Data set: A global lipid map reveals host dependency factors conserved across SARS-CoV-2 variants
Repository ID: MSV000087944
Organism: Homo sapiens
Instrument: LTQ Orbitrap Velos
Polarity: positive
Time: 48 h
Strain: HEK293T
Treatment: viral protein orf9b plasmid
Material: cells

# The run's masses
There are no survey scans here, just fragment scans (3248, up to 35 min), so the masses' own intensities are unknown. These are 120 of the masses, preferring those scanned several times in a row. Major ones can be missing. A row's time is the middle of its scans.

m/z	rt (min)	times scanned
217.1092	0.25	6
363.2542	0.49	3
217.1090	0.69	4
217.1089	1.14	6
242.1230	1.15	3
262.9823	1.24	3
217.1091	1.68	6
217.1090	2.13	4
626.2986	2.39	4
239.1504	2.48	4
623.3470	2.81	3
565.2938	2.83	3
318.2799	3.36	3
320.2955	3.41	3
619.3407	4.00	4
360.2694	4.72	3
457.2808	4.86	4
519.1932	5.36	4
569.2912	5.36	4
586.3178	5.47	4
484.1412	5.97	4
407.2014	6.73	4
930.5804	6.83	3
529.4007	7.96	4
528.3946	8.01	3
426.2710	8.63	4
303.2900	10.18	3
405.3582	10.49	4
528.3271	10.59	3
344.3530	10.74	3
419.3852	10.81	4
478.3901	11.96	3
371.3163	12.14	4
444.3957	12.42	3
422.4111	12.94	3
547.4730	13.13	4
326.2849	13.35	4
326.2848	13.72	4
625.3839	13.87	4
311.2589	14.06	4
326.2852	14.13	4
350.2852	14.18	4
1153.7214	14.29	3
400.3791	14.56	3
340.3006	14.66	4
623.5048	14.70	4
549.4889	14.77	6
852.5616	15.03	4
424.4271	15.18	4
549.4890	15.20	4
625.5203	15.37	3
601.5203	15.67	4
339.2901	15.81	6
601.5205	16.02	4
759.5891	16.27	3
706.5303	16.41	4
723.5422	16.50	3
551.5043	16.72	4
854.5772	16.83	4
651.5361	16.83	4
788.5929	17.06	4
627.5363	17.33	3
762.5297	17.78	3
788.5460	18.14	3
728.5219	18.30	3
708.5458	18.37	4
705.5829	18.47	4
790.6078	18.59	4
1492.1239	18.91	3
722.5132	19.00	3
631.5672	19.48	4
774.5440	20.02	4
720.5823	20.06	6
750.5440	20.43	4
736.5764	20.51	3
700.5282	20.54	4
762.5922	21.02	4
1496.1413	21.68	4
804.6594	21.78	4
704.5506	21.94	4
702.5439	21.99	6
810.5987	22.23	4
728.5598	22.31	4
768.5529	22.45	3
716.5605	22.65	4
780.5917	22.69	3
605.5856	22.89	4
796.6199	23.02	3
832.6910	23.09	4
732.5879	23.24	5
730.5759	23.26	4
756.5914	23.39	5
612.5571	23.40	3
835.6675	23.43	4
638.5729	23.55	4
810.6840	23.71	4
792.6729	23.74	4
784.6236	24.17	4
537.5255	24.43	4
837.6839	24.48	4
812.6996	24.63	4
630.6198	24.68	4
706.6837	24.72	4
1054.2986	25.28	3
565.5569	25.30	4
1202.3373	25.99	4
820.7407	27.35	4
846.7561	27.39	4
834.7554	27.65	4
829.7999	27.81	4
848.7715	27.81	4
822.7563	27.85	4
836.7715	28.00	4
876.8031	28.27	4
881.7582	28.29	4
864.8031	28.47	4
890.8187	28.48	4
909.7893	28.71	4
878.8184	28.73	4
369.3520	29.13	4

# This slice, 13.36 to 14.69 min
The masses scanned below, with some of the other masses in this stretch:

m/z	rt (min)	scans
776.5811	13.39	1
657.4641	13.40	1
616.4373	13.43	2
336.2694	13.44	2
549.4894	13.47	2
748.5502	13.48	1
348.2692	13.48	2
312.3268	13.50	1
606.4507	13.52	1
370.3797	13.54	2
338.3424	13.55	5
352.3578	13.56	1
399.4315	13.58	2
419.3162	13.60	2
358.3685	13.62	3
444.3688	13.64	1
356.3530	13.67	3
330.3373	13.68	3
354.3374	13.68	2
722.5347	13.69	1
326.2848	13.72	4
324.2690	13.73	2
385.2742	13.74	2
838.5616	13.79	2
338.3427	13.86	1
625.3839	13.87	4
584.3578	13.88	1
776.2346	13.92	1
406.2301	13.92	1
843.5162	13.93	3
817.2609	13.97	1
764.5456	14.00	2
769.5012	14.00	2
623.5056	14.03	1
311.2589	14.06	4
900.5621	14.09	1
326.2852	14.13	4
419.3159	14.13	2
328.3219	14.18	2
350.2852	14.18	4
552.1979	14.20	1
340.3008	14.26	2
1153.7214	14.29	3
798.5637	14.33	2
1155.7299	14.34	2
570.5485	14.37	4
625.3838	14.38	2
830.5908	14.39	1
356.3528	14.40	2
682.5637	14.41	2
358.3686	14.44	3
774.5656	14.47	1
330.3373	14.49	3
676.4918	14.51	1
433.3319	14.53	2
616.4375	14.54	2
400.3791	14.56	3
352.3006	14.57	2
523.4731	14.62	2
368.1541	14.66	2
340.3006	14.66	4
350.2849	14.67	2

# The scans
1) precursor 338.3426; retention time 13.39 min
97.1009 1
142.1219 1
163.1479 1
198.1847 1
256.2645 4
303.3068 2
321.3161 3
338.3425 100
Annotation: A weak lead: FA 22:1 amide, C22H43NO, [M+H]+. Estimated probability 0.67.
Peak formulas, by exact mass:
338.3425 = precursor
321.3161 = C22H41O+
256.2645 = C16H34NO+
163.1479 = C12H19+
97.1009 = C7H13+

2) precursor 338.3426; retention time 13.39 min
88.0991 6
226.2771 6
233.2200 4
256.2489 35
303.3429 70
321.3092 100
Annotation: Ion formula C22H44NO+; adduct and structure open. A better scan would help confirm this. Some main peaks are unassigned, so the spectrum may be mixed.

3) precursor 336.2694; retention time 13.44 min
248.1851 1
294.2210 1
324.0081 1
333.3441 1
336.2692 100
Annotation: Best ion formula, uncertain: C24H34N+.

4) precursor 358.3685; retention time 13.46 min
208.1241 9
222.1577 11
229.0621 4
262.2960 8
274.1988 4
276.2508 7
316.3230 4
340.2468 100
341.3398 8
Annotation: Best ion formula, uncertain: C22H48NO2+. Some main peaks are unassigned, so the spectrum may be mixed.

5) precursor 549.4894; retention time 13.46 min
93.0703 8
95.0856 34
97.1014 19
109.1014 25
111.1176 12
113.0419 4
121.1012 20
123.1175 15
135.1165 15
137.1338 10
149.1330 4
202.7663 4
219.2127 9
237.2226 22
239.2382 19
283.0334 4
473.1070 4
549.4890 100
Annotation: Ion C35H65O4+, likely [M+H-H2O]+ of C35H66O5; structure open. Estimated probability 0.90. Class: Glycerolipids.
Peak formulas, by exact mass:
549.4890 = precursor
239.2382 = C16H31O+
237.2226 = C16H29O+
149.1330 = C11H17+
135.1165 = C10H15+
123.1175 = C9H15+
121.1012 = C9H13+
111.1176 = C8H15+
109.1014 = C8H13+
97.1014 = C7H13+
95.0856 = C7H11+
93.0703 = C7H9+

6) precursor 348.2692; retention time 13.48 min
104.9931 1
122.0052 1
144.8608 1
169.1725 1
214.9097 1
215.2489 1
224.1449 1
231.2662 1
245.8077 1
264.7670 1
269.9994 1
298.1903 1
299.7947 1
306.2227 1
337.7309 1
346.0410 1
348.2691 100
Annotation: Best ion formula, uncertain: C25H34N+.

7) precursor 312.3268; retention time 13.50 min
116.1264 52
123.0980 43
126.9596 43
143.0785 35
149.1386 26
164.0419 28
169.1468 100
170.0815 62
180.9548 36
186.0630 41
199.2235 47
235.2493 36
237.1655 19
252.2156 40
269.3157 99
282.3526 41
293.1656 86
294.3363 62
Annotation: Best ion formula, uncertain: C20H42NO+. Some main peaks are unassigned, so the spectrum may be mixed.

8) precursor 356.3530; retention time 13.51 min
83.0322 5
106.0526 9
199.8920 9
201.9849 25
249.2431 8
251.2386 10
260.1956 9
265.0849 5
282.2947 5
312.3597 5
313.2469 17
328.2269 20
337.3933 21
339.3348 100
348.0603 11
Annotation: Best ion formula, uncertain: C22H46NO2+. Some main peaks are unassigned, so the spectrum may be mixed.

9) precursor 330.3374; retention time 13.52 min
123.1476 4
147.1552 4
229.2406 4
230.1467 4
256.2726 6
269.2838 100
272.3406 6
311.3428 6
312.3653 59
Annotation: Ion formula C20H44NO2+; adduct and structure open. Estimated probability 0.94. Class: Fatty Acyls.
Peak formulas, by exact mass:
269.2838 = C18H37O+
Structure candidates for C20H40O2 [M+NH4]+, most likely first:
13% eicosanoate, CCCCCCCCCCCCCCCCCCCC(=O)O
5% ethyl stearate, CCCCCCCCCCCCCCCCCC(=O)OCC
4% 12-methyltridecyl hexanoate, CCCCCC(=O)OCCCCCCCCCCCC(C)C
3% Octadecyl acetate, CCCCCCCCCCCCCCCCCCOC(C)=O
75% not listed

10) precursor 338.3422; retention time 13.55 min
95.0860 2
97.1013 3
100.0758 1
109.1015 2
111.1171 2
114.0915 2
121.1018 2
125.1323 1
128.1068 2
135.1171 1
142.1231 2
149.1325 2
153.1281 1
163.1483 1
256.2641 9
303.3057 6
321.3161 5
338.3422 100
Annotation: Ion formula C22H44NO+; adduct and structure open. Estimated probability 1.00.
Peak formulas, by exact mass:
338.3422 = precursor
321.3161 = C22H41O+
303.3057 = C22H39+
256.2641 = C16H34NO+
163.1483 = C12H19+
153.1281 = C10H17O+
149.1325 = C11H17+
142.1231 = C8H16NO+
135.1171 = C10H15+
128.1068 = C7H14NO+
125.1323 = C9H17+
121.1018 = C9H13+
114.0915 = C6H12NO+
111.1171 = C8H15+
109.1015 = C8H13+
100.0758 = C5H10NO+
97.1013 = C7H13+
95.0860 = C7H11+

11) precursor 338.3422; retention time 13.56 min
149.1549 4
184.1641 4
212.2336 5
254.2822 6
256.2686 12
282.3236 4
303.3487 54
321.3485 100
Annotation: Ion formula C22H44NO+; adduct and structure open. A better scan would help confirm this. Some main peaks are unassigned, so the spectrum may be mixed.

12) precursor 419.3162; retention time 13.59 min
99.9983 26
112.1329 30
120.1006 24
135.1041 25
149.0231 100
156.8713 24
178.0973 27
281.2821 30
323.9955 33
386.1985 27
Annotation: Best ion formula, uncertain: C26H43O4+.

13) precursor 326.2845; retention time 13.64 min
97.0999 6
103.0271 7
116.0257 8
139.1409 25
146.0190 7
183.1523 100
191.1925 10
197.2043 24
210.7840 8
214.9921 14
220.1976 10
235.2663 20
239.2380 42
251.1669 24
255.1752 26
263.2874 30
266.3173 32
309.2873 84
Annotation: Best ion formula, uncertain: C23H36N+. A better scan would help confirm this. Some main peaks are unassigned, so the spectrum may be mixed.

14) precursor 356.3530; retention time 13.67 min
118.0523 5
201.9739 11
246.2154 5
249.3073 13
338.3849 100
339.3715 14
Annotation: Best ion formula, uncertain: C22H46NO2+. Some main peaks are unassigned, so the spectrum may be mixed.

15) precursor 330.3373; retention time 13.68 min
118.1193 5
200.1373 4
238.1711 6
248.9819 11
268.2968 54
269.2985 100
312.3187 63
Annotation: Best ion formula, uncertain: C20H44NO2+. Some main peaks are unassigned, so the spectrum may be mixed.

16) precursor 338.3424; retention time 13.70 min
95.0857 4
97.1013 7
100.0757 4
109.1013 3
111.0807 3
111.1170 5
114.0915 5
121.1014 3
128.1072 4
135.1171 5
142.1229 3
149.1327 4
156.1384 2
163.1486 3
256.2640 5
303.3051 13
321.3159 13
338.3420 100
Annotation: C22H43NO, seen as [M+H]+: FA 22:1 amide.
Peak formulas, by exact mass:
338.3420 = precursor
321.3159 = C22H41O+
303.3051 = C22H39+
163.1486 = C12H19+
156.1384 = C9H18NO+
149.1327 = C11H17+
142.1229 = C8H16NO+
135.1171 = C10H15+
128.1072 = C7H14NO+
121.1014 = C9H13+
114.0915 = C6H12NO+
111.1170 = C8H15+
111.0807 = C7H11O+
109.1013 = C8H13+
100.0757 = C5H10NO+
97.1013 = C7H13+
95.0857 = C7H11+

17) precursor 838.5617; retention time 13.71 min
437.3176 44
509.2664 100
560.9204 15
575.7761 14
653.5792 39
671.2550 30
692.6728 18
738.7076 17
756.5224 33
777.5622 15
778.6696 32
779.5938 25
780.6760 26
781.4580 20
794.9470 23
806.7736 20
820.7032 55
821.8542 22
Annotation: Best ion formula, uncertain: C46H81NO10P+. A better scan would help confirm this.

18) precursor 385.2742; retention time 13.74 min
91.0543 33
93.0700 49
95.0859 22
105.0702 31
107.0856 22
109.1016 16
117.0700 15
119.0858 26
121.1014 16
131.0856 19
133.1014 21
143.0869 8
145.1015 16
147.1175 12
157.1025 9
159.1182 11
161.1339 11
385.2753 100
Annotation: Ion formula C25H37O3+; adduct and structure open. Estimated probability 1.00.
Peak formulas, by exact mass:
385.2753 = precursor
157.1025 = C12H13+
147.1175 = C11H15+
145.1015 = C11H13+
133.1014 = C10H13+
131.0856 = C10H11+
121.1014 = C9H13+
119.0858 = C9H11+
117.0700 = C9H9+
109.1016 = C8H13+
107.0856 = C8H11+
105.0702 = C8H9+
95.0859 = C7H11+
93.0700 = C7H9+
91.0543 = C7H7+

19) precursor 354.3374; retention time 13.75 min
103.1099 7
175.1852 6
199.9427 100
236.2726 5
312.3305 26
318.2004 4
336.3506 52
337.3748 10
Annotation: Best ion formula, uncertain: C22H44NO2+. A better scan would help confirm this. Some main peaks are unassigned, so the spectrum may be mixed.

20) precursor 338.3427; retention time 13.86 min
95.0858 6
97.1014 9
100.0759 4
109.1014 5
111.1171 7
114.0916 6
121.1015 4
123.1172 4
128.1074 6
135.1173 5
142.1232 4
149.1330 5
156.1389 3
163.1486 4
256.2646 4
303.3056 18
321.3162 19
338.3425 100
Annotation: C22H43NO, seen as [M+H]+: FA 22:1 amide. The chain is known only by its carbons and double bonds.
Peak formulas, by exact mass:
338.3425 = precursor
321.3162 = C22H41O+
303.3056 = C22H39+
163.1486 = C12H19+
156.1389 = C9H18NO+
149.1330 = C11H17+
142.1232 = C8H16NO+
135.1173 = C10H15+
128.1074 = C7H14NO+
123.1172 = C9H15+
121.1015 = C9H13+
114.0916 = C6H12NO+
111.1171 = C8H15+
109.1014 = C8H13+
100.0759 = C5H10NO+
97.1014 = C7H13+
95.0858 = C7H11+

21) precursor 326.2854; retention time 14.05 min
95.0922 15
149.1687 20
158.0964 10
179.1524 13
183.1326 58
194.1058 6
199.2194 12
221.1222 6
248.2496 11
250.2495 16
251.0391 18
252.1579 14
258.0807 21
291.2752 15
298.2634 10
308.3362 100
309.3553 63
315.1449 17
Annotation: Best ion formula, uncertain: C23H36N+. A better scan would help confirm this. Some main peaks are unassigned, so the spectrum may be mixed.

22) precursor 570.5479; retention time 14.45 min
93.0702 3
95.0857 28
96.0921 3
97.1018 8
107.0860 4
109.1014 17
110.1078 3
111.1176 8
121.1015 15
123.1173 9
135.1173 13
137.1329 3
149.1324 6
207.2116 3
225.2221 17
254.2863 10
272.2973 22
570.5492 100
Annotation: Fragments with one fitting formula: 149.1324 C11H17+, 137.1329 C10H17+, 135.1173 C10H15+, 123.1173 C9H15+, 121.1015 C9H13+, 111.1176 C8H15+, 109.1014 C8H13+, 107.0860 C8H11+, 97.1018 C7H13+, 95.0857 C7H11+, 93.0702 C7H9+. No confident formula. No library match.

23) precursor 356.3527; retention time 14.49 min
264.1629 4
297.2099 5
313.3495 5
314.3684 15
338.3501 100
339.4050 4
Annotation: Best ion formula, uncertain: C22H46NO2+. Some main peaks are unassigned, so the spectrum may be mixed.

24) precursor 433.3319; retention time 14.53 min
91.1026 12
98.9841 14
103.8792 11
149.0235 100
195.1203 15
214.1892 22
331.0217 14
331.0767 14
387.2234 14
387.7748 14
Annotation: Best ion formula, uncertain: C27H45O4+.

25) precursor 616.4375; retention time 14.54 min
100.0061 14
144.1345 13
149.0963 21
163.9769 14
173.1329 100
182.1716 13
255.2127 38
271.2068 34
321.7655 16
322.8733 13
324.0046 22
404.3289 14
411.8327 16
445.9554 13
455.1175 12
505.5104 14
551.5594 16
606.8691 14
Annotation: Ion formula C40H58NO4+; adduct and structure open. A better scan would help confirm this.

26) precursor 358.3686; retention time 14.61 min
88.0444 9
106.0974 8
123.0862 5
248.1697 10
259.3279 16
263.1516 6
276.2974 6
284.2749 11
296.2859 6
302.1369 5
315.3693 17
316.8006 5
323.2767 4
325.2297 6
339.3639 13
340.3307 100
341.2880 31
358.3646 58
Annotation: Best ion formula, uncertain: C22H48NO2+.

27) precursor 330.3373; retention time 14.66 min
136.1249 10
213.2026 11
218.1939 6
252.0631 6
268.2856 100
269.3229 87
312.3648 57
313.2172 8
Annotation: Best ion formula, uncertain: C20H44NO2+. Some main peaks are unassigned, so the spectrum may be mixed.

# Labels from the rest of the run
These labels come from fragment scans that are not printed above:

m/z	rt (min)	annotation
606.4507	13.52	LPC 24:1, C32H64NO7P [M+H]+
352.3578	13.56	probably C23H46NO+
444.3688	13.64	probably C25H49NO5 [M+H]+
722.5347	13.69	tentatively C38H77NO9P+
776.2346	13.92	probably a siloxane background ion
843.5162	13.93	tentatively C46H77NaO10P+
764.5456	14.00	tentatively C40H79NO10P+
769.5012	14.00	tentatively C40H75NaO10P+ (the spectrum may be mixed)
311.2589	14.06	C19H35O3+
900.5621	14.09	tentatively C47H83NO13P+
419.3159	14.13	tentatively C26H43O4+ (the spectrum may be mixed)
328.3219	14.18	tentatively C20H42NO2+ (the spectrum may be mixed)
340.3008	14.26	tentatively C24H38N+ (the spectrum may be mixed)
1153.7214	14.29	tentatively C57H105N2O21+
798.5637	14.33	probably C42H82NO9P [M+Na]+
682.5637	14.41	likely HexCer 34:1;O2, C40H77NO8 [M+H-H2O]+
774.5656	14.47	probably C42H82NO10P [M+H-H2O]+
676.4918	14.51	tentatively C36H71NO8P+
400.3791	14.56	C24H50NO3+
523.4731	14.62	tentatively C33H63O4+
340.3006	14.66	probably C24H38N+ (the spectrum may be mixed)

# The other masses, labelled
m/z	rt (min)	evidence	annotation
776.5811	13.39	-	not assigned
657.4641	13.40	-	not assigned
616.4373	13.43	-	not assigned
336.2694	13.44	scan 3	tentatively C24H34N+
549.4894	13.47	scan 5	probably C35H66O5 [M+H-H2O]+
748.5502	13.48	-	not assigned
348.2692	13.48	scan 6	tentatively C25H34N+
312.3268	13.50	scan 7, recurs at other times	tentatively C20H42NO+ (the spectrum may be mixed) (perhaps background, or a peak's tail)
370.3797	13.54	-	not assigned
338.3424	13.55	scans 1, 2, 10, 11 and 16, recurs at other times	putatively FA 22:1 amide, C22H43NO [M+H]+, usually a lab contaminant (perhaps background, or a peak's tail)
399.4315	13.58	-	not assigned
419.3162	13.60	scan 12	tentatively C26H43O4+
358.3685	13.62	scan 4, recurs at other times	tentatively C22H48NO2+ (the spectrum may be mixed) (perhaps background, or a peak's tail)
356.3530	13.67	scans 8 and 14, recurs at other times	tentatively C22H46NO2+ (the spectrum may be mixed) (perhaps background, or a peak's tail)
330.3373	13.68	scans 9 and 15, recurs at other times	C20H44NO2+ (perhaps background, or a peak's tail)
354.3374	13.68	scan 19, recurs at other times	tentatively C22H44NO2+ (the spectrum may be mixed) (perhaps background, or a peak's tail)
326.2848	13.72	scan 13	tentatively C23H36N+ (the spectrum may be mixed)
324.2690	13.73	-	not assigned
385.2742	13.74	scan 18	C25H37O3+
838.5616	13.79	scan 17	tentatively C46H81NO10P+
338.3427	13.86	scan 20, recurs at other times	putatively FA 22:1 amide, C22H43NO [M+H]+, usually a lab contaminant (perhaps background, or a peak's tail)
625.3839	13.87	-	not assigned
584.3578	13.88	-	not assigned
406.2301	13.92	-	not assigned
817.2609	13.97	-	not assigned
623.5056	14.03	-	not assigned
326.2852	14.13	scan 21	tentatively C23H36N+ (the spectrum may be mixed)
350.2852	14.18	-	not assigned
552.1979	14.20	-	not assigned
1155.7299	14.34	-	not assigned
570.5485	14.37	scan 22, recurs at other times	not assigned (perhaps background, or a peak's tail)
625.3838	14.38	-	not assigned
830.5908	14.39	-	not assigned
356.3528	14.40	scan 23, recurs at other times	tentatively C22H46NO2+ (the spectrum may be mixed) (perhaps background, or a peak's tail)
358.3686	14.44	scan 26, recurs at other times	tentatively C22H48NO2+ (perhaps background, or a peak's tail)
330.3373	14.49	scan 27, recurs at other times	tentatively C20H44NO2+ (the spectrum may be mixed) (perhaps background, or a peak's tail)
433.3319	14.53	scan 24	tentatively C27H45O4+
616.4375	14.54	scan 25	probably C40H58NO4+
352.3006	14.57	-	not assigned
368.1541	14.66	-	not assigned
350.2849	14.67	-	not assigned